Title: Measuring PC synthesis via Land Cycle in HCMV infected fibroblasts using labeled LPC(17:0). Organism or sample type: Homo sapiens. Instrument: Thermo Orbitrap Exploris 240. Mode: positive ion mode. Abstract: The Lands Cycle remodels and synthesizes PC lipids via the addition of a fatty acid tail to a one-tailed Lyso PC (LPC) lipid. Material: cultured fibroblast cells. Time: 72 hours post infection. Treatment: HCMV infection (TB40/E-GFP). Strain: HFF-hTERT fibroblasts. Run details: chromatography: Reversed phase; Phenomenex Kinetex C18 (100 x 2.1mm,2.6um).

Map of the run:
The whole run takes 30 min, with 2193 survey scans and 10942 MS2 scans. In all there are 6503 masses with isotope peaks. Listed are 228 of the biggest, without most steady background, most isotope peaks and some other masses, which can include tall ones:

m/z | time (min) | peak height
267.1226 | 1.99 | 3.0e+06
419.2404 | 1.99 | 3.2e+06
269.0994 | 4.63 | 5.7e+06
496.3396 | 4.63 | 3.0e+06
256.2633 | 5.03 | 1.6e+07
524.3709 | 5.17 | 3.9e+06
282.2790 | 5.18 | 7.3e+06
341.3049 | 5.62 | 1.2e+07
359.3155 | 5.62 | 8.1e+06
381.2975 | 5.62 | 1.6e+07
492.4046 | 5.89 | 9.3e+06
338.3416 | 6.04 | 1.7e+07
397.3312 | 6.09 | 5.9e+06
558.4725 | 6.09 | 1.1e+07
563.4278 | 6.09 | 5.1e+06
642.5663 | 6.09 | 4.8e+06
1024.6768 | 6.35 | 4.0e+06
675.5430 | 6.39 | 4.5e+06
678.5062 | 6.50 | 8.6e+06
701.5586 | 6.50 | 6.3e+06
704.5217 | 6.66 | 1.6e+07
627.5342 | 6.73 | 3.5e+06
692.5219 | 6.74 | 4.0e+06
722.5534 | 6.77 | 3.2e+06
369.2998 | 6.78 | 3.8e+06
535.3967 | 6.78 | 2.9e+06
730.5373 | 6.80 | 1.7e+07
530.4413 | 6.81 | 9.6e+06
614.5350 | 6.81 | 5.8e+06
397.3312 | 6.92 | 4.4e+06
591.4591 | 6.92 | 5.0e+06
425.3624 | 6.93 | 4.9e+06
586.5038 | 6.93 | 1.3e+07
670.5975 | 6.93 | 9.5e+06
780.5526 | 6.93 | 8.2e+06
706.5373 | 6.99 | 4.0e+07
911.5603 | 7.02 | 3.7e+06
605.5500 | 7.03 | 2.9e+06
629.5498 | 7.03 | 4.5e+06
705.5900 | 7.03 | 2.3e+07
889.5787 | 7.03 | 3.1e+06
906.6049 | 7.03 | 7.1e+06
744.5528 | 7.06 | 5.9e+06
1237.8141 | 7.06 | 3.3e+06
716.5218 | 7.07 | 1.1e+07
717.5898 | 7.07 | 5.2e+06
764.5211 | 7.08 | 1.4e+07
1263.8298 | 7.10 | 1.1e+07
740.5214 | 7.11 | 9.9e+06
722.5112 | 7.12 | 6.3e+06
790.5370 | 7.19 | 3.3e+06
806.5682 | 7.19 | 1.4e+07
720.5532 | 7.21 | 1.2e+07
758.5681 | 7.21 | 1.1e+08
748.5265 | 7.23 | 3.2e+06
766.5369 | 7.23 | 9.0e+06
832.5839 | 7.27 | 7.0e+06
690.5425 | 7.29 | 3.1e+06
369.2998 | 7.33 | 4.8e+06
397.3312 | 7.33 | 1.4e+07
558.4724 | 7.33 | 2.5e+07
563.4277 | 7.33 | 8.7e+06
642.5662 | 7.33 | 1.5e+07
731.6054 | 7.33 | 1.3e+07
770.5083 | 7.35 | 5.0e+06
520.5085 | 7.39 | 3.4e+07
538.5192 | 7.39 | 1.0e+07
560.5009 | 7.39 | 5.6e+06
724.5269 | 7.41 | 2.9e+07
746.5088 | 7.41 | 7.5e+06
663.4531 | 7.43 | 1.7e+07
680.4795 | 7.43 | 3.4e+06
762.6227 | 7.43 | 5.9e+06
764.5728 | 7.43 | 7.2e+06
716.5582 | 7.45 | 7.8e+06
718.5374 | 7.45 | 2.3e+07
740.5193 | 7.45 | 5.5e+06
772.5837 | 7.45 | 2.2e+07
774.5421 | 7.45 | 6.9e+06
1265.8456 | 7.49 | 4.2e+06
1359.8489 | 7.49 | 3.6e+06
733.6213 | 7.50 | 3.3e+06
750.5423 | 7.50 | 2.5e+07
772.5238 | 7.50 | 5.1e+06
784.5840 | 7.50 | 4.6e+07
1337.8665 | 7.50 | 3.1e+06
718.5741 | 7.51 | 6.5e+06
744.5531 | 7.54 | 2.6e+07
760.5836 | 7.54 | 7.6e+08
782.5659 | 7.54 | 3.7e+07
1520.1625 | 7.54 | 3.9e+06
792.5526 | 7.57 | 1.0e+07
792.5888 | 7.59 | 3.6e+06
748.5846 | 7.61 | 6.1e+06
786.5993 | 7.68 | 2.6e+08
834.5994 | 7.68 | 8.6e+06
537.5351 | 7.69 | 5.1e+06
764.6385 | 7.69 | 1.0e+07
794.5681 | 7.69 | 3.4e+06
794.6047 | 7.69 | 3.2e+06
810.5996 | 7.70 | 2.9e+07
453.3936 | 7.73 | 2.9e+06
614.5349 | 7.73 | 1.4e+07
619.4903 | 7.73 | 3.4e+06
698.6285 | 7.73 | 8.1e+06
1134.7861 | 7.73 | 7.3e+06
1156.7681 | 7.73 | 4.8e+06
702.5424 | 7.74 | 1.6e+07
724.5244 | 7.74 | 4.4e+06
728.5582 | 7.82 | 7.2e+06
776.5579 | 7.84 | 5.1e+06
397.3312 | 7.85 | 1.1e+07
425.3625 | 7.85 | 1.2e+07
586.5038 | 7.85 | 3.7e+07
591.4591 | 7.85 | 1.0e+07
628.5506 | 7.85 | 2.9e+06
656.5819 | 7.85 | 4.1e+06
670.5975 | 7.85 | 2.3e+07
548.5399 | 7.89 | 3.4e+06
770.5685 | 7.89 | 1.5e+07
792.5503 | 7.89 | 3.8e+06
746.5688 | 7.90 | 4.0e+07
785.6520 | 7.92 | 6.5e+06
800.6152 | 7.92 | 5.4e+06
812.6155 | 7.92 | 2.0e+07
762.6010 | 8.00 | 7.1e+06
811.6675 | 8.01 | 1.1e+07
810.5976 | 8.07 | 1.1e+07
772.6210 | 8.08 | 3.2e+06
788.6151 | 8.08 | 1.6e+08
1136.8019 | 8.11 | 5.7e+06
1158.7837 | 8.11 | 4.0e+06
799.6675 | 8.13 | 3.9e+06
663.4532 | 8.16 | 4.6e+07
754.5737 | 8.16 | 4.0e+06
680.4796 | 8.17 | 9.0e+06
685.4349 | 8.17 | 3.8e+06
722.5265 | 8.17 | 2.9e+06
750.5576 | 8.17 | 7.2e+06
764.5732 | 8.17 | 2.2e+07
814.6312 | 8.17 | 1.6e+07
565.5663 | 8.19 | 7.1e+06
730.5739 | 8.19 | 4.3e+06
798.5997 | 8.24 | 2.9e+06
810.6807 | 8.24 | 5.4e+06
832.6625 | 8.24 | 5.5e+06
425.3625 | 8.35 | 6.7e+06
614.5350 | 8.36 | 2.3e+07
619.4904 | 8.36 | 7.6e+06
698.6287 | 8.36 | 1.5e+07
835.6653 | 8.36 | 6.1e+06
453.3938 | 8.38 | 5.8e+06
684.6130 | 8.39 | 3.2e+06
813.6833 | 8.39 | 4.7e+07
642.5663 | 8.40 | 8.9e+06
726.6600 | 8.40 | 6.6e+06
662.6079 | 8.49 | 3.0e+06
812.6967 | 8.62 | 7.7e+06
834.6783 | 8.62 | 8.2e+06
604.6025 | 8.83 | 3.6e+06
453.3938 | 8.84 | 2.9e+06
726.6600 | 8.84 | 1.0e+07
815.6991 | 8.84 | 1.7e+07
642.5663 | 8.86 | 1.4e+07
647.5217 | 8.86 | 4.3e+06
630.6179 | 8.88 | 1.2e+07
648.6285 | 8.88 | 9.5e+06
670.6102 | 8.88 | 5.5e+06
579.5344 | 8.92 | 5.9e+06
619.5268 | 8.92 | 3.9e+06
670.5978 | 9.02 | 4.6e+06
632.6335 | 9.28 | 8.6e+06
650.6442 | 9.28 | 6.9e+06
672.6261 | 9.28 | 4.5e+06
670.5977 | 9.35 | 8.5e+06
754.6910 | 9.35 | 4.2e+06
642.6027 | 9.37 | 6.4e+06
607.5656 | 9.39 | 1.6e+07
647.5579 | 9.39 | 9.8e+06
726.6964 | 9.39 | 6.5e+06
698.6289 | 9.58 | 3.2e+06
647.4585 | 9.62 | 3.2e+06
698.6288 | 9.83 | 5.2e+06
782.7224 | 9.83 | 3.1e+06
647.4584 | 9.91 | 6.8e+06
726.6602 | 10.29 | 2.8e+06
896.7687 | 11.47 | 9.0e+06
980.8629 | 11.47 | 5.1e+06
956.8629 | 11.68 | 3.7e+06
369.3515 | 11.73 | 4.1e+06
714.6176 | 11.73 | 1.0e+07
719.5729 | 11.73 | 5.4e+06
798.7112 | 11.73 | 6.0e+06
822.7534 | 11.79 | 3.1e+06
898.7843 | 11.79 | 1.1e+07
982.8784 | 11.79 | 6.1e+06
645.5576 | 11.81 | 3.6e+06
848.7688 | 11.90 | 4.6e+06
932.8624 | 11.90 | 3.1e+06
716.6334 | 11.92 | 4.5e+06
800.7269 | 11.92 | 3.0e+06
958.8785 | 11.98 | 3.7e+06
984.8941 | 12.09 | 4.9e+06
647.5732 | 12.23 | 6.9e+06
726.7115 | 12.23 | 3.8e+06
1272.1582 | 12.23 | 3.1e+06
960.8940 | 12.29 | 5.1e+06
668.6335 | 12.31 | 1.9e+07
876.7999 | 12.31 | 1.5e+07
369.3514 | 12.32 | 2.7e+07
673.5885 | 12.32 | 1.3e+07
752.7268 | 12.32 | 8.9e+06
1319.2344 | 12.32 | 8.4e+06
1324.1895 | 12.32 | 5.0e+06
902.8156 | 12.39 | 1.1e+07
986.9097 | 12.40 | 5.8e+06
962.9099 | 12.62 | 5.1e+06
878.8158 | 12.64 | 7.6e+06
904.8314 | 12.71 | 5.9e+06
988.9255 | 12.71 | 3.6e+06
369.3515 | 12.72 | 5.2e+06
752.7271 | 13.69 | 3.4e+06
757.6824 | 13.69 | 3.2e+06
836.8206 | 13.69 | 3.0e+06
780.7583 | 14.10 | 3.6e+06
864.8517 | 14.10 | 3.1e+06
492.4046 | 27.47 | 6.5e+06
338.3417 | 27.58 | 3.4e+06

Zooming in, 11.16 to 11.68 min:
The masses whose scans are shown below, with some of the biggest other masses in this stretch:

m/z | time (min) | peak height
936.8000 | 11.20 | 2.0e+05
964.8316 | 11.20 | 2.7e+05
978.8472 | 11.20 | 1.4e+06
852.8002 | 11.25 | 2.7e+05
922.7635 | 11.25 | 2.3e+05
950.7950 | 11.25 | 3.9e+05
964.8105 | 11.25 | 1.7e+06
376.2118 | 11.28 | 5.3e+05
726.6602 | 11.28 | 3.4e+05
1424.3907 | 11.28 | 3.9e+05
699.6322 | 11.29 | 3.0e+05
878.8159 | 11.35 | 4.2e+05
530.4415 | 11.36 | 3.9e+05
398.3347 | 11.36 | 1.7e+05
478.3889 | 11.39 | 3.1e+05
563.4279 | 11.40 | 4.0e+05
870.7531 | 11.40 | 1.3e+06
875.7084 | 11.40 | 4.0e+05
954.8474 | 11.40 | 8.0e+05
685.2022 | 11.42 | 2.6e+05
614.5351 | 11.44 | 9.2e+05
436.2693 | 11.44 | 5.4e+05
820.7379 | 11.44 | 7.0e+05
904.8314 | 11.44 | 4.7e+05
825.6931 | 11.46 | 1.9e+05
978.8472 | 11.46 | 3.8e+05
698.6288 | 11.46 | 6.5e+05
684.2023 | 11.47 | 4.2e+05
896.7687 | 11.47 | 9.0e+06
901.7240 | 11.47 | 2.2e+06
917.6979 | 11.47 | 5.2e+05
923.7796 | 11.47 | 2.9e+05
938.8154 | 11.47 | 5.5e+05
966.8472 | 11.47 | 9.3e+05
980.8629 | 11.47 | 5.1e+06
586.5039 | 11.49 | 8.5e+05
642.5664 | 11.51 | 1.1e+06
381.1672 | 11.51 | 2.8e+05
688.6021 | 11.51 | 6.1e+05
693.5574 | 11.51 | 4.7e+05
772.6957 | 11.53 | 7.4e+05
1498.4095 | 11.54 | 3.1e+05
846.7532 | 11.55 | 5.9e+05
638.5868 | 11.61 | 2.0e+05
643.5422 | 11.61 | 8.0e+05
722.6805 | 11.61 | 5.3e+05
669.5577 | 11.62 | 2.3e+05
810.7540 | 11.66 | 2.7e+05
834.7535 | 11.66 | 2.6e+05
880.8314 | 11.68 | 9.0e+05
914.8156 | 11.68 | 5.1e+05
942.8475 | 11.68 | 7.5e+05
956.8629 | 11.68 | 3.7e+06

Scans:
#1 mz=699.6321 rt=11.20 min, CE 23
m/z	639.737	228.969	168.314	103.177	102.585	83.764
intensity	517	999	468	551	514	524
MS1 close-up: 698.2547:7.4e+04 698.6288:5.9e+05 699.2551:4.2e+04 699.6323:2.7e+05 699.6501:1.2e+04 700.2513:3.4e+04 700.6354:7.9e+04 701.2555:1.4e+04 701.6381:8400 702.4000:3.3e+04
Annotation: Composition C42H84NO6+; not identified further. The selected precursor is its M+1 isotope peak.

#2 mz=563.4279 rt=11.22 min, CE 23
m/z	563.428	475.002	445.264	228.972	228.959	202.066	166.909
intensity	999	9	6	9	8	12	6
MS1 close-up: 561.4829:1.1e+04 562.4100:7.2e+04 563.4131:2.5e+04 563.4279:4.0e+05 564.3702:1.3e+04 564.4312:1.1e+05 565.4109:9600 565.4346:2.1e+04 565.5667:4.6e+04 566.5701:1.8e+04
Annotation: Ion formula probably C32H60NaO6+. This scan alone may not settle the call.

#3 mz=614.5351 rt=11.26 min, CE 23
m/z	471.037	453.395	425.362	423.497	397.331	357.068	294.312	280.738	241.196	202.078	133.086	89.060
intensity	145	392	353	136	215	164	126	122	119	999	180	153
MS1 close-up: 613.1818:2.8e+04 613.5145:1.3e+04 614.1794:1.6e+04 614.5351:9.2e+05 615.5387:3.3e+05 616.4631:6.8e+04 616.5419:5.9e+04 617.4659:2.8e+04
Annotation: Composition C36H72NO6+; not identified further.

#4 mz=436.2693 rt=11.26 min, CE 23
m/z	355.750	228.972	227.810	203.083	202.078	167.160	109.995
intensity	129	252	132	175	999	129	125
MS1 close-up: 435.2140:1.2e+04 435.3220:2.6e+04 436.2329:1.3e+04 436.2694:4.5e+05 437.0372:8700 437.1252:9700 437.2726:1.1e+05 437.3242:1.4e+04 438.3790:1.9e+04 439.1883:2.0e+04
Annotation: Ion formula probably C24H38NO6+. This scan alone may not settle the call.
Fragment ions: 202.078: C16H10+•

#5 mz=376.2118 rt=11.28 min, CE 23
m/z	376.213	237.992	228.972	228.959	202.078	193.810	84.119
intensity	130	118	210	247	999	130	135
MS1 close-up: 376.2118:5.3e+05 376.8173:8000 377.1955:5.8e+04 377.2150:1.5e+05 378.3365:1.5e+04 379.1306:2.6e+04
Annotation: Tentatively Bisphenol A (2,3-dihydroxypropyl) glycidyl ether, CC(C)(c1ccc(OCC(O)CO)cc1)c1ccc(OCC2CO2)cc1 (C21H26O5, [M+NH4]+). This scan alone may not settle the call.
Fragment ions: 376.213: C21H30NO5+ (precursor); 202.078: C16H10+•
Chance of each structure for C21H26O5 [M+NH4]+: 0.55 Bisphenol A (2,3-dihydroxypropyl) glycidyl ether, CC(C)(c1ccc(OCC(O)CO)cc1)c1ccc(OCC2CO2)cc1; 0.45 not listed

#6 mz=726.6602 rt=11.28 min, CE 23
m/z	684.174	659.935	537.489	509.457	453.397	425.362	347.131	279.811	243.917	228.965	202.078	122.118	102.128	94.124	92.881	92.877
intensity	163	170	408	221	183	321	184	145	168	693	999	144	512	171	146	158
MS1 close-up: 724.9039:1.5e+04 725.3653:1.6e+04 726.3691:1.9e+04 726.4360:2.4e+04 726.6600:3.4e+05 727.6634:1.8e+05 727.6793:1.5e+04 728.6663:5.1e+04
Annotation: Composition C44H88NO6+; not identified further. This scan alone may not settle the call.

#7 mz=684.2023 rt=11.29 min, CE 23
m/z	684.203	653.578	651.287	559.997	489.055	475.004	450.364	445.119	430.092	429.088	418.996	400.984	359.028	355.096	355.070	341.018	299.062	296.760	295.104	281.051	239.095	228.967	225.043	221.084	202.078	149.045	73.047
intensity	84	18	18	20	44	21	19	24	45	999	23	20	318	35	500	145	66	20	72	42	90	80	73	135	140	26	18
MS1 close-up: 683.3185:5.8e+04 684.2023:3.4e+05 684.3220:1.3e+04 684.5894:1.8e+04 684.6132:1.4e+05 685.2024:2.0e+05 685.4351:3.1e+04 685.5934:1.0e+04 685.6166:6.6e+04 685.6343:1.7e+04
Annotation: Reads as siloxane background ion.

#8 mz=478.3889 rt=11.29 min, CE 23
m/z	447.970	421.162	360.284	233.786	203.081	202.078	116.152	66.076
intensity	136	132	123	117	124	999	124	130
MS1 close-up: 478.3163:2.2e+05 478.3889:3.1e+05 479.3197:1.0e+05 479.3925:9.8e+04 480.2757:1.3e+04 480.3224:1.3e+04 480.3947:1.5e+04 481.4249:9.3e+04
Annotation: Ion formula probably C29H52NO4+. This scan alone may not settle the call.

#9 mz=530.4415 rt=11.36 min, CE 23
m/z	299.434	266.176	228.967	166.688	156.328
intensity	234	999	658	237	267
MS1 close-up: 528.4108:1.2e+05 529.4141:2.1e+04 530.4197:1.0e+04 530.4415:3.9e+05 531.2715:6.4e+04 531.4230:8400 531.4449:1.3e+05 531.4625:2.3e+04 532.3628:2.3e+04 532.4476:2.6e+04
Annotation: Composition C30H60NO6+; not identified further. This scan alone may not settle the call.

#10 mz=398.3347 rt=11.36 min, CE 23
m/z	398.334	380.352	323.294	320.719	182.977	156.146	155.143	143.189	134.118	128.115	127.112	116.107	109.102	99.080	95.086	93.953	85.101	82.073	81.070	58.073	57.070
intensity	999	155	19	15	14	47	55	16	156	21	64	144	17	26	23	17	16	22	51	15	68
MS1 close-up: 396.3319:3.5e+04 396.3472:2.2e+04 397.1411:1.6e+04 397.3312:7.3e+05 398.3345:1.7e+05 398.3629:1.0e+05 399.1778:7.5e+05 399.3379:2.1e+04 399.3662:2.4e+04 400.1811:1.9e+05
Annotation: Composition C24H45O4+; not identified further. The selected precursor is its M+1 isotope peak.

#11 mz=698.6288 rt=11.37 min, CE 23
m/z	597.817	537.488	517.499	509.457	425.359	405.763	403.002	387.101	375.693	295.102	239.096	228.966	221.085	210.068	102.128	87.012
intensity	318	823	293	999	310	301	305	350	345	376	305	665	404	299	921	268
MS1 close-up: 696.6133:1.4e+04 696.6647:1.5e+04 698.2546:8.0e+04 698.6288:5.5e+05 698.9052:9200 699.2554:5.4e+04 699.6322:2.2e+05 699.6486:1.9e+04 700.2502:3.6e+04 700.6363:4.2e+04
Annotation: Ion formula probably C42H84NO6+.

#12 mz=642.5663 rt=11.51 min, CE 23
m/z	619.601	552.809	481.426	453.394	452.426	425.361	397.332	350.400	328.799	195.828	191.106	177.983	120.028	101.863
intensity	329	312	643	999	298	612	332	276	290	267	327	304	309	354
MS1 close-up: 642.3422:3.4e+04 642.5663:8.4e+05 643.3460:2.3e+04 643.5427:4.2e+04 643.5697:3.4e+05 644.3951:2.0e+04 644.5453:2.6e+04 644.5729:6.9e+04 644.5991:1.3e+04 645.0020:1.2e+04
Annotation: Ion C38H76NO6+, likely [M+NH4]+ of C38H72O6; structure open.

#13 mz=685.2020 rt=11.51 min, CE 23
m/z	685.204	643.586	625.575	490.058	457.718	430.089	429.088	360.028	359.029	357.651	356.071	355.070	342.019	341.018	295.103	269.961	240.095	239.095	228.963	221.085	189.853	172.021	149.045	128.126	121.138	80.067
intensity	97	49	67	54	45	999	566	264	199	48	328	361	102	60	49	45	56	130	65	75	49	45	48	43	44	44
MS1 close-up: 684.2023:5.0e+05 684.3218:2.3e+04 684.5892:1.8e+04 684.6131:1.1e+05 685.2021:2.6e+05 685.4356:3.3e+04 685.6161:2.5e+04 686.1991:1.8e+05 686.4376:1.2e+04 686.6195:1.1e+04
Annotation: Reads as siloxane background ion.

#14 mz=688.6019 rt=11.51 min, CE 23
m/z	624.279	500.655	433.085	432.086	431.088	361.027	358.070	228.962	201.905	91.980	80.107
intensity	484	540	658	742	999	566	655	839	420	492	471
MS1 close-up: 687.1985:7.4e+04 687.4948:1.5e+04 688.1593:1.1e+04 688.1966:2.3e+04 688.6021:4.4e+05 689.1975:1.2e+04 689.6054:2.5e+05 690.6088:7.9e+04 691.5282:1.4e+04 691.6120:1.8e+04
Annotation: Ion formula probably C47H78NO2+. This ion alone may not settle the call. Some main peaks are unassigned, so the spectrum may be mixed.

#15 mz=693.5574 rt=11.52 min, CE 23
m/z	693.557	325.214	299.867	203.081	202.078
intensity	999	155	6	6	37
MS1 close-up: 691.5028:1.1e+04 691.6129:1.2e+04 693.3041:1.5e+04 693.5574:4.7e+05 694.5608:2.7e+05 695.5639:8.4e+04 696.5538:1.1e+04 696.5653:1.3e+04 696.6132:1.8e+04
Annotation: Probably CE 20:5, C47H74O2, as [M+Na]+. This scan alone may not settle the call.
Fragment ions: 693.557: C47H74NaO2+ (precursor); 325.214: C20H30NaO2+; 202.078: C16H10+•

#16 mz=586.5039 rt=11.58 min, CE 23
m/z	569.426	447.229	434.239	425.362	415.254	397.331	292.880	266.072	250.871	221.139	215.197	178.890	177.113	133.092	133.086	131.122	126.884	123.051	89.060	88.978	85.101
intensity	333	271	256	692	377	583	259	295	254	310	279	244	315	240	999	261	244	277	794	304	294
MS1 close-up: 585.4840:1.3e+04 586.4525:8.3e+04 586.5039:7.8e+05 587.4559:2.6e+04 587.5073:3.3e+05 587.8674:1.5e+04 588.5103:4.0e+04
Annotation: Ion formula probably C34H68NO6+.
Fragment ions: 425.362: C26H49O4+; 397.331: C24H45O4+; 85.101: C6H13+

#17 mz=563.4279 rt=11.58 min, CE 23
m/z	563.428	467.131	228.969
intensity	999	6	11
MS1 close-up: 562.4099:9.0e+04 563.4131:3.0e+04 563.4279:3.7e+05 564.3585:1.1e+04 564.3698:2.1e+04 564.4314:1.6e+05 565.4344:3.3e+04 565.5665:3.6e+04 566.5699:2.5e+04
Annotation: Ion formula probably C32H60NaO6+. This ion alone may not settle the call.

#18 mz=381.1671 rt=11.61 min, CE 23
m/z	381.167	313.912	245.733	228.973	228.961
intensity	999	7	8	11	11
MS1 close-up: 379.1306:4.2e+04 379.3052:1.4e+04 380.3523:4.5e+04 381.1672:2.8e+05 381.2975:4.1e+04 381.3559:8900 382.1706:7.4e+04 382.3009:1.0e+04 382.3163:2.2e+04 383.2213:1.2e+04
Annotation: Ion formula probably C21H26NaO5+. This scan alone may not settle the call.

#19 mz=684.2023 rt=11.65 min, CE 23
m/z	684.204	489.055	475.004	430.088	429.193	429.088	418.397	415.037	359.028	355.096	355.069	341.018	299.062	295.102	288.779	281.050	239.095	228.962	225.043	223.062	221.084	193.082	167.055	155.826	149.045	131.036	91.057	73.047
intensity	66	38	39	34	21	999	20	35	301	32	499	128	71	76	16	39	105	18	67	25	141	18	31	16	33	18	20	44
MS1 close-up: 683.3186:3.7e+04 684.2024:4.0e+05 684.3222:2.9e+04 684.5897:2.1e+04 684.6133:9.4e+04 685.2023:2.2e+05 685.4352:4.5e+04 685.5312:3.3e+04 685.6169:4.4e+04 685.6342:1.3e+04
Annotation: Reads as siloxane background ion.

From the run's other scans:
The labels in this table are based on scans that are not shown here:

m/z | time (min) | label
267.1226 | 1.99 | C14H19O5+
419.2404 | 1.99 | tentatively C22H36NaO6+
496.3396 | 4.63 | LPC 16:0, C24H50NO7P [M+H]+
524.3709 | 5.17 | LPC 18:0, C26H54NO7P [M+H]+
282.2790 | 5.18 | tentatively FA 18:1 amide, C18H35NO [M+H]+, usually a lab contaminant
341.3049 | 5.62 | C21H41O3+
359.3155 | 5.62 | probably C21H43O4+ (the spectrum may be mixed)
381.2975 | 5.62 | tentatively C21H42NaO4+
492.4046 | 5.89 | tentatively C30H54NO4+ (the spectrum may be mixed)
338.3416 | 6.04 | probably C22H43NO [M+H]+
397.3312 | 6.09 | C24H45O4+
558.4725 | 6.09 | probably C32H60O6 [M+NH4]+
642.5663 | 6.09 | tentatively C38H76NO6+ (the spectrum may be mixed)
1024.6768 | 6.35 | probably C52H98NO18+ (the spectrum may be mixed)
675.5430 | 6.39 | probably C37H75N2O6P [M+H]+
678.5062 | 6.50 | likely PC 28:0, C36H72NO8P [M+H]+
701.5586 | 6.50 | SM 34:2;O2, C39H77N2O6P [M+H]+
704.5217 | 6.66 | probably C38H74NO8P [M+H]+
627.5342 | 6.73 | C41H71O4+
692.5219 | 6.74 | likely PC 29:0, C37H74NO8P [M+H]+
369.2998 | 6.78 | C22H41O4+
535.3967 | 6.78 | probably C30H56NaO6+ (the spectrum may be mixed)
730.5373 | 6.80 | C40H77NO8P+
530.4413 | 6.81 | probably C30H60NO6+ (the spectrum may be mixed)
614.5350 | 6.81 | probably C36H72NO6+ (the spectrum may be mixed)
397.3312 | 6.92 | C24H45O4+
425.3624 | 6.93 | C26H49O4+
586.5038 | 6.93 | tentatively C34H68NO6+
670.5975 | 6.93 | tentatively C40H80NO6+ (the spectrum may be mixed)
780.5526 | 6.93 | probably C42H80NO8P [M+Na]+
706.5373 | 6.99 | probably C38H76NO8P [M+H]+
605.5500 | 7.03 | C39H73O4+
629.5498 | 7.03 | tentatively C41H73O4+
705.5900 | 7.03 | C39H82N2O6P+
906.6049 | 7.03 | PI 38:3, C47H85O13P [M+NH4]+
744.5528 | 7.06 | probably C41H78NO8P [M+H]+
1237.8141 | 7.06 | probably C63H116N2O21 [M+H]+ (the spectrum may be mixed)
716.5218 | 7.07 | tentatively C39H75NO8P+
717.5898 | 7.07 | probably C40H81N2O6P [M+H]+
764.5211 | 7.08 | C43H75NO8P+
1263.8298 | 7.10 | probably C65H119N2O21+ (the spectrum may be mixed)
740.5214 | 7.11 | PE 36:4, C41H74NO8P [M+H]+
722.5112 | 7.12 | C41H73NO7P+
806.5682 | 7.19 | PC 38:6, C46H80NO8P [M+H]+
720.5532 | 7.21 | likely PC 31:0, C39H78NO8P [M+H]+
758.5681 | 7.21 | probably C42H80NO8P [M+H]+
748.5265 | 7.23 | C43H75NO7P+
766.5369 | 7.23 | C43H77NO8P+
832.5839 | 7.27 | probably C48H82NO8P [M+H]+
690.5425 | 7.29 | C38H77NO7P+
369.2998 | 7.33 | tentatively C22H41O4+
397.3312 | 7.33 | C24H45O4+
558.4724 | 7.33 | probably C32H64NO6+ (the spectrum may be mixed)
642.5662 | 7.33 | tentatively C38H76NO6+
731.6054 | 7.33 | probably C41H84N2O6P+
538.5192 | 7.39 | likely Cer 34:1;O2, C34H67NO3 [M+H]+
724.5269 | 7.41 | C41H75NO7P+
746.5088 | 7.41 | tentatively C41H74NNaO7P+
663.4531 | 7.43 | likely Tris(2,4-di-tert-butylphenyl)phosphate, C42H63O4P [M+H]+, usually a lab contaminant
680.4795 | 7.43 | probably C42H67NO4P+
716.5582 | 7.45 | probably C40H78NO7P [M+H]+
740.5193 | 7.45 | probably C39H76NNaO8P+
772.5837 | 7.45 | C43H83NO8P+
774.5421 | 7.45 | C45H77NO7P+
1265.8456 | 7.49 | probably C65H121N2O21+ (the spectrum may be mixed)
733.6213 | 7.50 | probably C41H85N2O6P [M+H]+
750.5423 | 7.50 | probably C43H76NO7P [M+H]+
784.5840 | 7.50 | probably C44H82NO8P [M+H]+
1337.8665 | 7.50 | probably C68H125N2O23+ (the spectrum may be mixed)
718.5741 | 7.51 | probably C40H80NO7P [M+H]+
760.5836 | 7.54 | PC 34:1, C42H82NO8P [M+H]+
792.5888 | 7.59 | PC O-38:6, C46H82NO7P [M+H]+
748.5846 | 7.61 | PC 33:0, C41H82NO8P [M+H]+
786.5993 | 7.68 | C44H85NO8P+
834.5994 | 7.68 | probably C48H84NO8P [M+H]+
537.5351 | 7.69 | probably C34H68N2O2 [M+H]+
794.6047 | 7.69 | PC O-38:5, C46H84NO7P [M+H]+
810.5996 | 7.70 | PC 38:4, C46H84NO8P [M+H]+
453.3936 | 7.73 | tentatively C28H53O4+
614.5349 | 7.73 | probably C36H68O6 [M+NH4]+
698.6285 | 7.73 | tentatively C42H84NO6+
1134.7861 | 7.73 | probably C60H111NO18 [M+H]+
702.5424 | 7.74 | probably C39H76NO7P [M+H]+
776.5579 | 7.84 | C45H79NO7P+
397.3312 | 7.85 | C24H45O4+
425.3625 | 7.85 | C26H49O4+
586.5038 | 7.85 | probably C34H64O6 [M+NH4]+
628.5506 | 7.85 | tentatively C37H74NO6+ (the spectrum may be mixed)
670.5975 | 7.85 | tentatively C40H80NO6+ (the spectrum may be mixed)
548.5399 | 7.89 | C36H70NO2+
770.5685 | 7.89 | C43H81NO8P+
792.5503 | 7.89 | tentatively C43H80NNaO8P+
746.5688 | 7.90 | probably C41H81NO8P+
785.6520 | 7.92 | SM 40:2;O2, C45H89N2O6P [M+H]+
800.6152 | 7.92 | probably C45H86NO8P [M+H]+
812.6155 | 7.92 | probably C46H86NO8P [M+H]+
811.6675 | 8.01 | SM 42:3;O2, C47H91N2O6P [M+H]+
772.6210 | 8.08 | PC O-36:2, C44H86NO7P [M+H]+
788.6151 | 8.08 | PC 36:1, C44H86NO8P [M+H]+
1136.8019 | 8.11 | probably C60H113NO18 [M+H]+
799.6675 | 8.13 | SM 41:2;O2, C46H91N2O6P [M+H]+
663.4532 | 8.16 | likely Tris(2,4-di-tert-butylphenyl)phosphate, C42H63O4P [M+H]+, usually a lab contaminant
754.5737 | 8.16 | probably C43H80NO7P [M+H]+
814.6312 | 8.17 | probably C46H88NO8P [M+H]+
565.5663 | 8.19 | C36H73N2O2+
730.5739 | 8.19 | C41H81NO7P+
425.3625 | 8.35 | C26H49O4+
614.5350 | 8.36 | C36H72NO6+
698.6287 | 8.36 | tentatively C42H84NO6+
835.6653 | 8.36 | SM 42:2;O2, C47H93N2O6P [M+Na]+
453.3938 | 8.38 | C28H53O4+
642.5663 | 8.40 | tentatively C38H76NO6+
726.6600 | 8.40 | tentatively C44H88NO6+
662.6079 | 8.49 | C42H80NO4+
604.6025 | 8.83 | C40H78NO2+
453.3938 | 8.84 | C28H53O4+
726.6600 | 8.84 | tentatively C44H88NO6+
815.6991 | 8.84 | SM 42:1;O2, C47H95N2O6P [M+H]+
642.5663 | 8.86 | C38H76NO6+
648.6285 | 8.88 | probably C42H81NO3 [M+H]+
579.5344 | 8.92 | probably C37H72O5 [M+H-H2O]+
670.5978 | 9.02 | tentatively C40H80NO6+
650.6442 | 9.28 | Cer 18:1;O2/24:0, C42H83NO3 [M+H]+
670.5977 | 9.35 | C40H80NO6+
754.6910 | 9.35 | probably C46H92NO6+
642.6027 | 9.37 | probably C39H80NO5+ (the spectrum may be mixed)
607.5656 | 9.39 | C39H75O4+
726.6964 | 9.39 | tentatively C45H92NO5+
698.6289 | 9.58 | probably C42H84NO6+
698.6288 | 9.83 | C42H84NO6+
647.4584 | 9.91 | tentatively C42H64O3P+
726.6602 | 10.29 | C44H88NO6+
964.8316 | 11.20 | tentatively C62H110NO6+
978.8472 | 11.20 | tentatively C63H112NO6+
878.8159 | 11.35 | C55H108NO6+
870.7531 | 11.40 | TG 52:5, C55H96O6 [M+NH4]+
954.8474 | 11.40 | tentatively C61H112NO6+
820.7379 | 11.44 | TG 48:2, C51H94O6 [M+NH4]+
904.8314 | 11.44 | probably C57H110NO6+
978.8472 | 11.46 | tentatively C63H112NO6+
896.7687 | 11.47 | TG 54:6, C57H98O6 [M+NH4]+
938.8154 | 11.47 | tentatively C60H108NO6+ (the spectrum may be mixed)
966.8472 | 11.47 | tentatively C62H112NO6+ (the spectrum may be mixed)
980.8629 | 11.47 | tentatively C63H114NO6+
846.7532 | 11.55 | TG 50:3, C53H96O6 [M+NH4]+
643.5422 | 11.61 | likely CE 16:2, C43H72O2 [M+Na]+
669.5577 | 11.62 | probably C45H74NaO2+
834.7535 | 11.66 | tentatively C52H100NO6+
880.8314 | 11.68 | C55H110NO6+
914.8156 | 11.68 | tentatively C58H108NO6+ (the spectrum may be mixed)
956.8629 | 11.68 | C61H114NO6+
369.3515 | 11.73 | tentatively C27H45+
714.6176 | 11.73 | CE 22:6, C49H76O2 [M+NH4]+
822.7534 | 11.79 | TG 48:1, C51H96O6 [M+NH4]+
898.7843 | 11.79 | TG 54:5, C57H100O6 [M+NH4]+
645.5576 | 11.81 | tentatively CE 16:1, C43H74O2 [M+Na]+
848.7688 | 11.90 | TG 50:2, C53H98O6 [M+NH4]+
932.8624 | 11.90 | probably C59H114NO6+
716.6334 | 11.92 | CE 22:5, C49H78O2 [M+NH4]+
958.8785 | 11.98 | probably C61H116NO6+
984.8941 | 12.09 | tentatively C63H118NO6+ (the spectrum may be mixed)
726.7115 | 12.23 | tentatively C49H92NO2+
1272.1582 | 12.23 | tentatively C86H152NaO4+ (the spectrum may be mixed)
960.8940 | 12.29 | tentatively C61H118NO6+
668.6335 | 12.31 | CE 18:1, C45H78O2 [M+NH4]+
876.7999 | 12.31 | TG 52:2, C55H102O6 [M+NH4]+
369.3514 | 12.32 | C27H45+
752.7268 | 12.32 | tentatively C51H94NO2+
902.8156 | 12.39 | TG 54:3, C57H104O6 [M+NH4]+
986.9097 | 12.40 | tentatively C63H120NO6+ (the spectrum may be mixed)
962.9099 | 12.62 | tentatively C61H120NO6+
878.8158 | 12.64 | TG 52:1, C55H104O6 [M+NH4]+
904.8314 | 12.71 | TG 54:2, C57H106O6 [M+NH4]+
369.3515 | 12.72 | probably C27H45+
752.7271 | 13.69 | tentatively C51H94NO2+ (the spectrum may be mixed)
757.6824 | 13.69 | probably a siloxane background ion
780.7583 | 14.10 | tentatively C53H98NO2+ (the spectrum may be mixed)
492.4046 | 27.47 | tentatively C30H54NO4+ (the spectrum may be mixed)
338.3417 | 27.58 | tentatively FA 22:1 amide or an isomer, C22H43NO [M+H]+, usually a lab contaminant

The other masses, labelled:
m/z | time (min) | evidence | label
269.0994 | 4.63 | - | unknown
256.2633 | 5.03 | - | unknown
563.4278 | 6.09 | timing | probably [M+Na]+ of the molecule that gives 558.4725 (C32H60O6)
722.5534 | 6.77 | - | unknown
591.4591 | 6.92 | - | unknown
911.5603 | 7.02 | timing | probably [M+Na]+ of the molecule that gives 906.6049 (PI 38:3)
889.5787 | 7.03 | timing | probably [M+H]+ of the molecule that gives 906.6049 (PI 38:3)
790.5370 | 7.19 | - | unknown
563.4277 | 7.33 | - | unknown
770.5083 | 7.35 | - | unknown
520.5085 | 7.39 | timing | probably [M+H-H2O]+ of the molecule that gives 538.5192 (likely Cer 34:1;O2)
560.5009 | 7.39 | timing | probably [M+Na]+ of the molecule that gives 538.5192 (likely Cer 34:1;O2)
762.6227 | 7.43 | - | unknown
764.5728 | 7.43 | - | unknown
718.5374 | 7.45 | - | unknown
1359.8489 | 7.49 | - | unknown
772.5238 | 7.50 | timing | probably [M+Na]+ of the molecule that gives 750.5423 (C43H76NO7P)
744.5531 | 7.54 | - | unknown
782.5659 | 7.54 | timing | probably [M+Na]+ of the molecule that gives 760.5836 (PC 34:1)
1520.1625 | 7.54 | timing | probably [2M+H]+ of the molecule that gives 760.5836 (PC 34:1)
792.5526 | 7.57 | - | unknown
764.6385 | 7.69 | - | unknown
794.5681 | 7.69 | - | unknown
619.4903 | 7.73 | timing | probably [M+Na]+ of the molecule that gives 614.5349 (C36H68O6)
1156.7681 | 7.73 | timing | probably [M+Na]+ of the molecule that gives 1134.7861 (C60H111NO18)
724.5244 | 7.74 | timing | probably [M+Na]+ of the molecule that gives 702.5424 (C39H76NO7P)
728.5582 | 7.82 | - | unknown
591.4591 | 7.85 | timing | probably [M+Na]+ of the molecule that gives 586.5038 (C34H64O6)
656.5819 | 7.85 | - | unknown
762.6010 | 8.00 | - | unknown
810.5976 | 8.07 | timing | probably [M+Na]+ of the molecule that gives 788.6151 (PC 36:1)
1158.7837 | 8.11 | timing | probably [M+Na]+ of the molecule that gives 1136.8019 (C60H113NO18)
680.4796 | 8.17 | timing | probably [M+NH4]+ of the molecule that gives 663.4532 (likely Tris(2,4-di-tert-butylphenyl)phosphate), usually a lab contaminant
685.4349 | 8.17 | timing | probably [M+Na]+ of the molecule that gives 663.4532 (likely Tris(2,4-di-tert-butylphenyl)phosphate), usually a lab contaminant
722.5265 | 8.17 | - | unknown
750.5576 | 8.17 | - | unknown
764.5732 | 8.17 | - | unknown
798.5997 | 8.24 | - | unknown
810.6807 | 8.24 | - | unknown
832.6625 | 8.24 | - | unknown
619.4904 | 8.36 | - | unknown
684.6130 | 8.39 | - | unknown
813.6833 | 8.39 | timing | probably [M+H]+ of the molecule that gives 835.6653 (SM 42:2;O2)
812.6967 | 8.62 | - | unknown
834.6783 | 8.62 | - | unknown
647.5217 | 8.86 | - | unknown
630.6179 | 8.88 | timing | probably [M+H-H2O]+ of the molecule that gives 648.6285 (C42H81NO3)
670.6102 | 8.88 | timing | probably [M+Na]+ of the molecule that gives 648.6285 (C42H81NO3)
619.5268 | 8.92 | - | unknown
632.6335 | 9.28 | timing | probably [M+H-H2O]+ of the molecule that gives 650.6442 (Cer 18:1;O2/24:0)
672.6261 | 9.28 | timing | probably [M+Na]+ of the molecule that gives 650.6442 (Cer 18:1;O2/24:0)
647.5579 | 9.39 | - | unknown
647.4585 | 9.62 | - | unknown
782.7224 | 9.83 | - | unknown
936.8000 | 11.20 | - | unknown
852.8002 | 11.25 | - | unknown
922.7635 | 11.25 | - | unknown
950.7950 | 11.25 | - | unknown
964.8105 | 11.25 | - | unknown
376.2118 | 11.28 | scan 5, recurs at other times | tentatively Bisphenol A (2,3-dihydroxypropyl) glycidyl ether, C21H26O5 [M+NH4]+, usually a lab contaminant (perhaps background, or a peak's tail)
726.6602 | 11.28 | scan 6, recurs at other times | probably C44H88NO6+ (perhaps background, or a peak's tail)
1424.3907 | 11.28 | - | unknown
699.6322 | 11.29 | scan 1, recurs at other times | perhaps an isotope peak of C42H84NO6+ (perhaps background, or a peak's tail)
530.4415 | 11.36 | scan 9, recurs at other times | probably C30H60NO6+ (perhaps background, or a peak's tail)
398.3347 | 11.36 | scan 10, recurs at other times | perhaps an isotope peak of C24H45O4+ (perhaps background, or a peak's tail)
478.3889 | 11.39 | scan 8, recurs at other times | tentatively C29H52NO4+ (perhaps background, or a peak's tail)
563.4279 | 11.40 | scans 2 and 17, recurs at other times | tentatively C32H60NaO6+ (perhaps background, or a peak's tail)
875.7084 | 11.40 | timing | probably [M+Na]+ of the molecule that gives 870.7531 (TG 52:5)
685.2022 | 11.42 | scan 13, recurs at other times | probably a siloxane background ion (perhaps background, or a peak's tail)
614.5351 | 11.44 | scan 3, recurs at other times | probably C36H72NO6+ (perhaps background, or a peak's tail)
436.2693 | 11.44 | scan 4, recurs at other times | tentatively C24H38NO6+ (perhaps background, or a peak's tail)
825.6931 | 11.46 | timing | probably [M+Na]+ of the molecule that gives 820.7379 (TG 48:2)
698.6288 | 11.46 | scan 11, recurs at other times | tentatively C42H84NO6+ (perhaps background, or a peak's tail)
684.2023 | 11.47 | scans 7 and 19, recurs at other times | probably a siloxane background ion (perhaps background, or a peak's tail)
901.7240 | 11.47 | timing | probably [M+Na]+ of the molecule that gives 896.7687 (TG 54:6)
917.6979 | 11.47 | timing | probably [M+K]+ of the molecule that gives 896.7687 (TG 54:6)
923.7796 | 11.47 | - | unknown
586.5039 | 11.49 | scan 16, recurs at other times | tentatively C34H68NO6+ (perhaps background, or a peak's tail)
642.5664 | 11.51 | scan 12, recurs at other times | probably C38H72O6 [M+NH4]+ (perhaps background, or a peak's tail)
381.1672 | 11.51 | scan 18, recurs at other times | tentatively C21H26NaO5+ (perhaps background, or a peak's tail)
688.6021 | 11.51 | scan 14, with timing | probably [M+NH4]+ of the molecule that gives 693.5574 (likely CE 20:5)
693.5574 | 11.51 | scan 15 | likely CE 20:5, C47H74O2 [M+Na]+
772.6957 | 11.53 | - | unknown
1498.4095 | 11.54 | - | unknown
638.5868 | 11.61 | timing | probably [M+NH4]+ of the molecule that gives 643.5422 (likely CE 16:2)
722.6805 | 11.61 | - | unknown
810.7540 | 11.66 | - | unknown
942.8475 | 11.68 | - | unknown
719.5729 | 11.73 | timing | probably [M+Na]+ of the molecule that gives 714.6176 (CE 22:6)
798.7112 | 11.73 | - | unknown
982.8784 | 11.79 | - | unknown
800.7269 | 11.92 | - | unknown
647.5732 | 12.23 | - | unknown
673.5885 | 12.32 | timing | probably [M+Na]+ of the molecule that gives 668.6335 (CE 18:1)
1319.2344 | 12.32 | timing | probably [2M+NH4]+ of the molecule that gives 668.6335 (CE 18:1)
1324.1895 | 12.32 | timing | probably [2M+Na]+ of the molecule that gives 668.6335 (CE 18:1)
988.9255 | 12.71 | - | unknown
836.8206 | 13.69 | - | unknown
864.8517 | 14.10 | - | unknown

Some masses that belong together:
- At 6.09 min, 2 masses probably come from one molecule, C32H60O6: 558.4725 [M+NH4]+ and 563.4278 [M+Na]+.
- At 7.03 min, 3 masses probably come from one molecule, PI 38:3 (C47H85O13P): 906.6049 [M+NH4]+, 889.5787 [M+H]+ and 911.5603 [M+Na]+.
- At 7.39 min, 3 masses probably come from one molecule, likely Cer 34:1;O2 (C34H67NO3): 538.5192 [M+H]+, 560.5009 [M+Na]+ and 520.5085 [M+H-H2O]+.
- At 7.50 min, 2 masses probably come from one molecule, C43H76NO7P: 750.5423 [M+H]+ and 772.5238 [M+Na]+.
- At 7.54 min, 3 masses probably come from one molecule, PC 34:1 (C42H82NO8P): 760.5836 [M+H]+, 782.5659 [M+Na]+ and 1520.1625 [2M+H]+.
- At 7.73 min, 2 masses probably come from one molecule, C36H68O6: 614.5349 [M+NH4]+ and 619.4903 [M+Na]+.
- At 7.73 min, 2 masses probably come from one molecule, C60H111NO18: 1134.7861 [M+H]+ and 1156.7681 [M+Na]+.
- At 7.74 min, 2 masses probably come from one molecule, C39H76NO7P: 702.5424 [M+H]+ and 724.5244 [M+Na]+.
- At 7.85 min, 2 masses probably come from one molecule, C34H64O6: 586.5038 [M+NH4]+ and 591.4591 [M+Na]+.
- At 8.08 min, 2 masses probably come from one molecule, PC 36:1 (C44H86NO8P): 788.6151 [M+H]+ and 810.5976 [M+Na]+.
- At 8.11 min, 2 masses probably come from one molecule, C60H113NO18: 1136.8019 [M+H]+ and 1158.7837 [M+Na]+.
- At 8.16 min, 3 masses probably come from one molecule, likely Tris(2,4-di-tert-butylphenyl)phosphate (C42H63O4P), usually a lab contaminant: 663.4532 [M+H]+, 685.4349 [M+Na]+ and 680.4796 [M+NH4]+.
- At 8.36 min, 2 masses probably come from one molecule, SM 42:2;O2 (C47H93N2O6P): 835.6653 [M+Na]+ and 813.6833 [M+H]+.
- At 8.88 min, 3 masses probably come from one molecule, C42H81NO3: 648.6285 [M+H]+, 670.6102 [M+Na]+ and 630.6179 [M+H-H2O]+.
- At 9.28 min, 3 masses probably come from one molecule, Cer 18:1;O2/24:0 (C42H83NO3): 650.6442 [M+H]+, 672.6261 [M+Na]+ and 632.6335 [M+H-H2O]+.
- At 11.40 min, 2 masses probably come from one molecule, TG 52:5 (C55H96O6): 870.7531 [M+NH4]+ and 875.7084 [M+Na]+.
- At 11.44 min, 2 masses probably come from one molecule, TG 48:2 (C51H94O6): 820.7379 [M+NH4]+ and 825.6931 [M+Na]+.
- At 11.47 min, 3 masses probably come from one molecule, TG 54:6 (C57H98O6): 896.7687 [M+NH4]+, 901.7240 [M+Na]+ and 917.6979 [M+K]+.
- At 11.51 min, 2 masses probably come from one molecule, likely CE 20:5 (C47H74O2): 693.5574 [M+Na]+ and 688.6021 [M+NH4]+.
- At 11.61 min, 2 masses probably come from one molecule, likely CE 16:2 (C43H72O2): 643.5422 [M+Na]+ and 638.5868 [M+NH4]+.
- At 11.73 min, 2 masses probably come from one molecule, CE 22:6 (C49H76O2): 714.6176 [M+NH4]+ and 719.5729 [M+Na]+.
- At 12.31 min, 4 masses probably come from one molecule, CE 18:1 (C45H78O2): 668.6335 [M+NH4]+, 673.5885 [M+Na]+, 1324.1895 [2M+Na]+ and 1319.2344 [2M+NH4]+.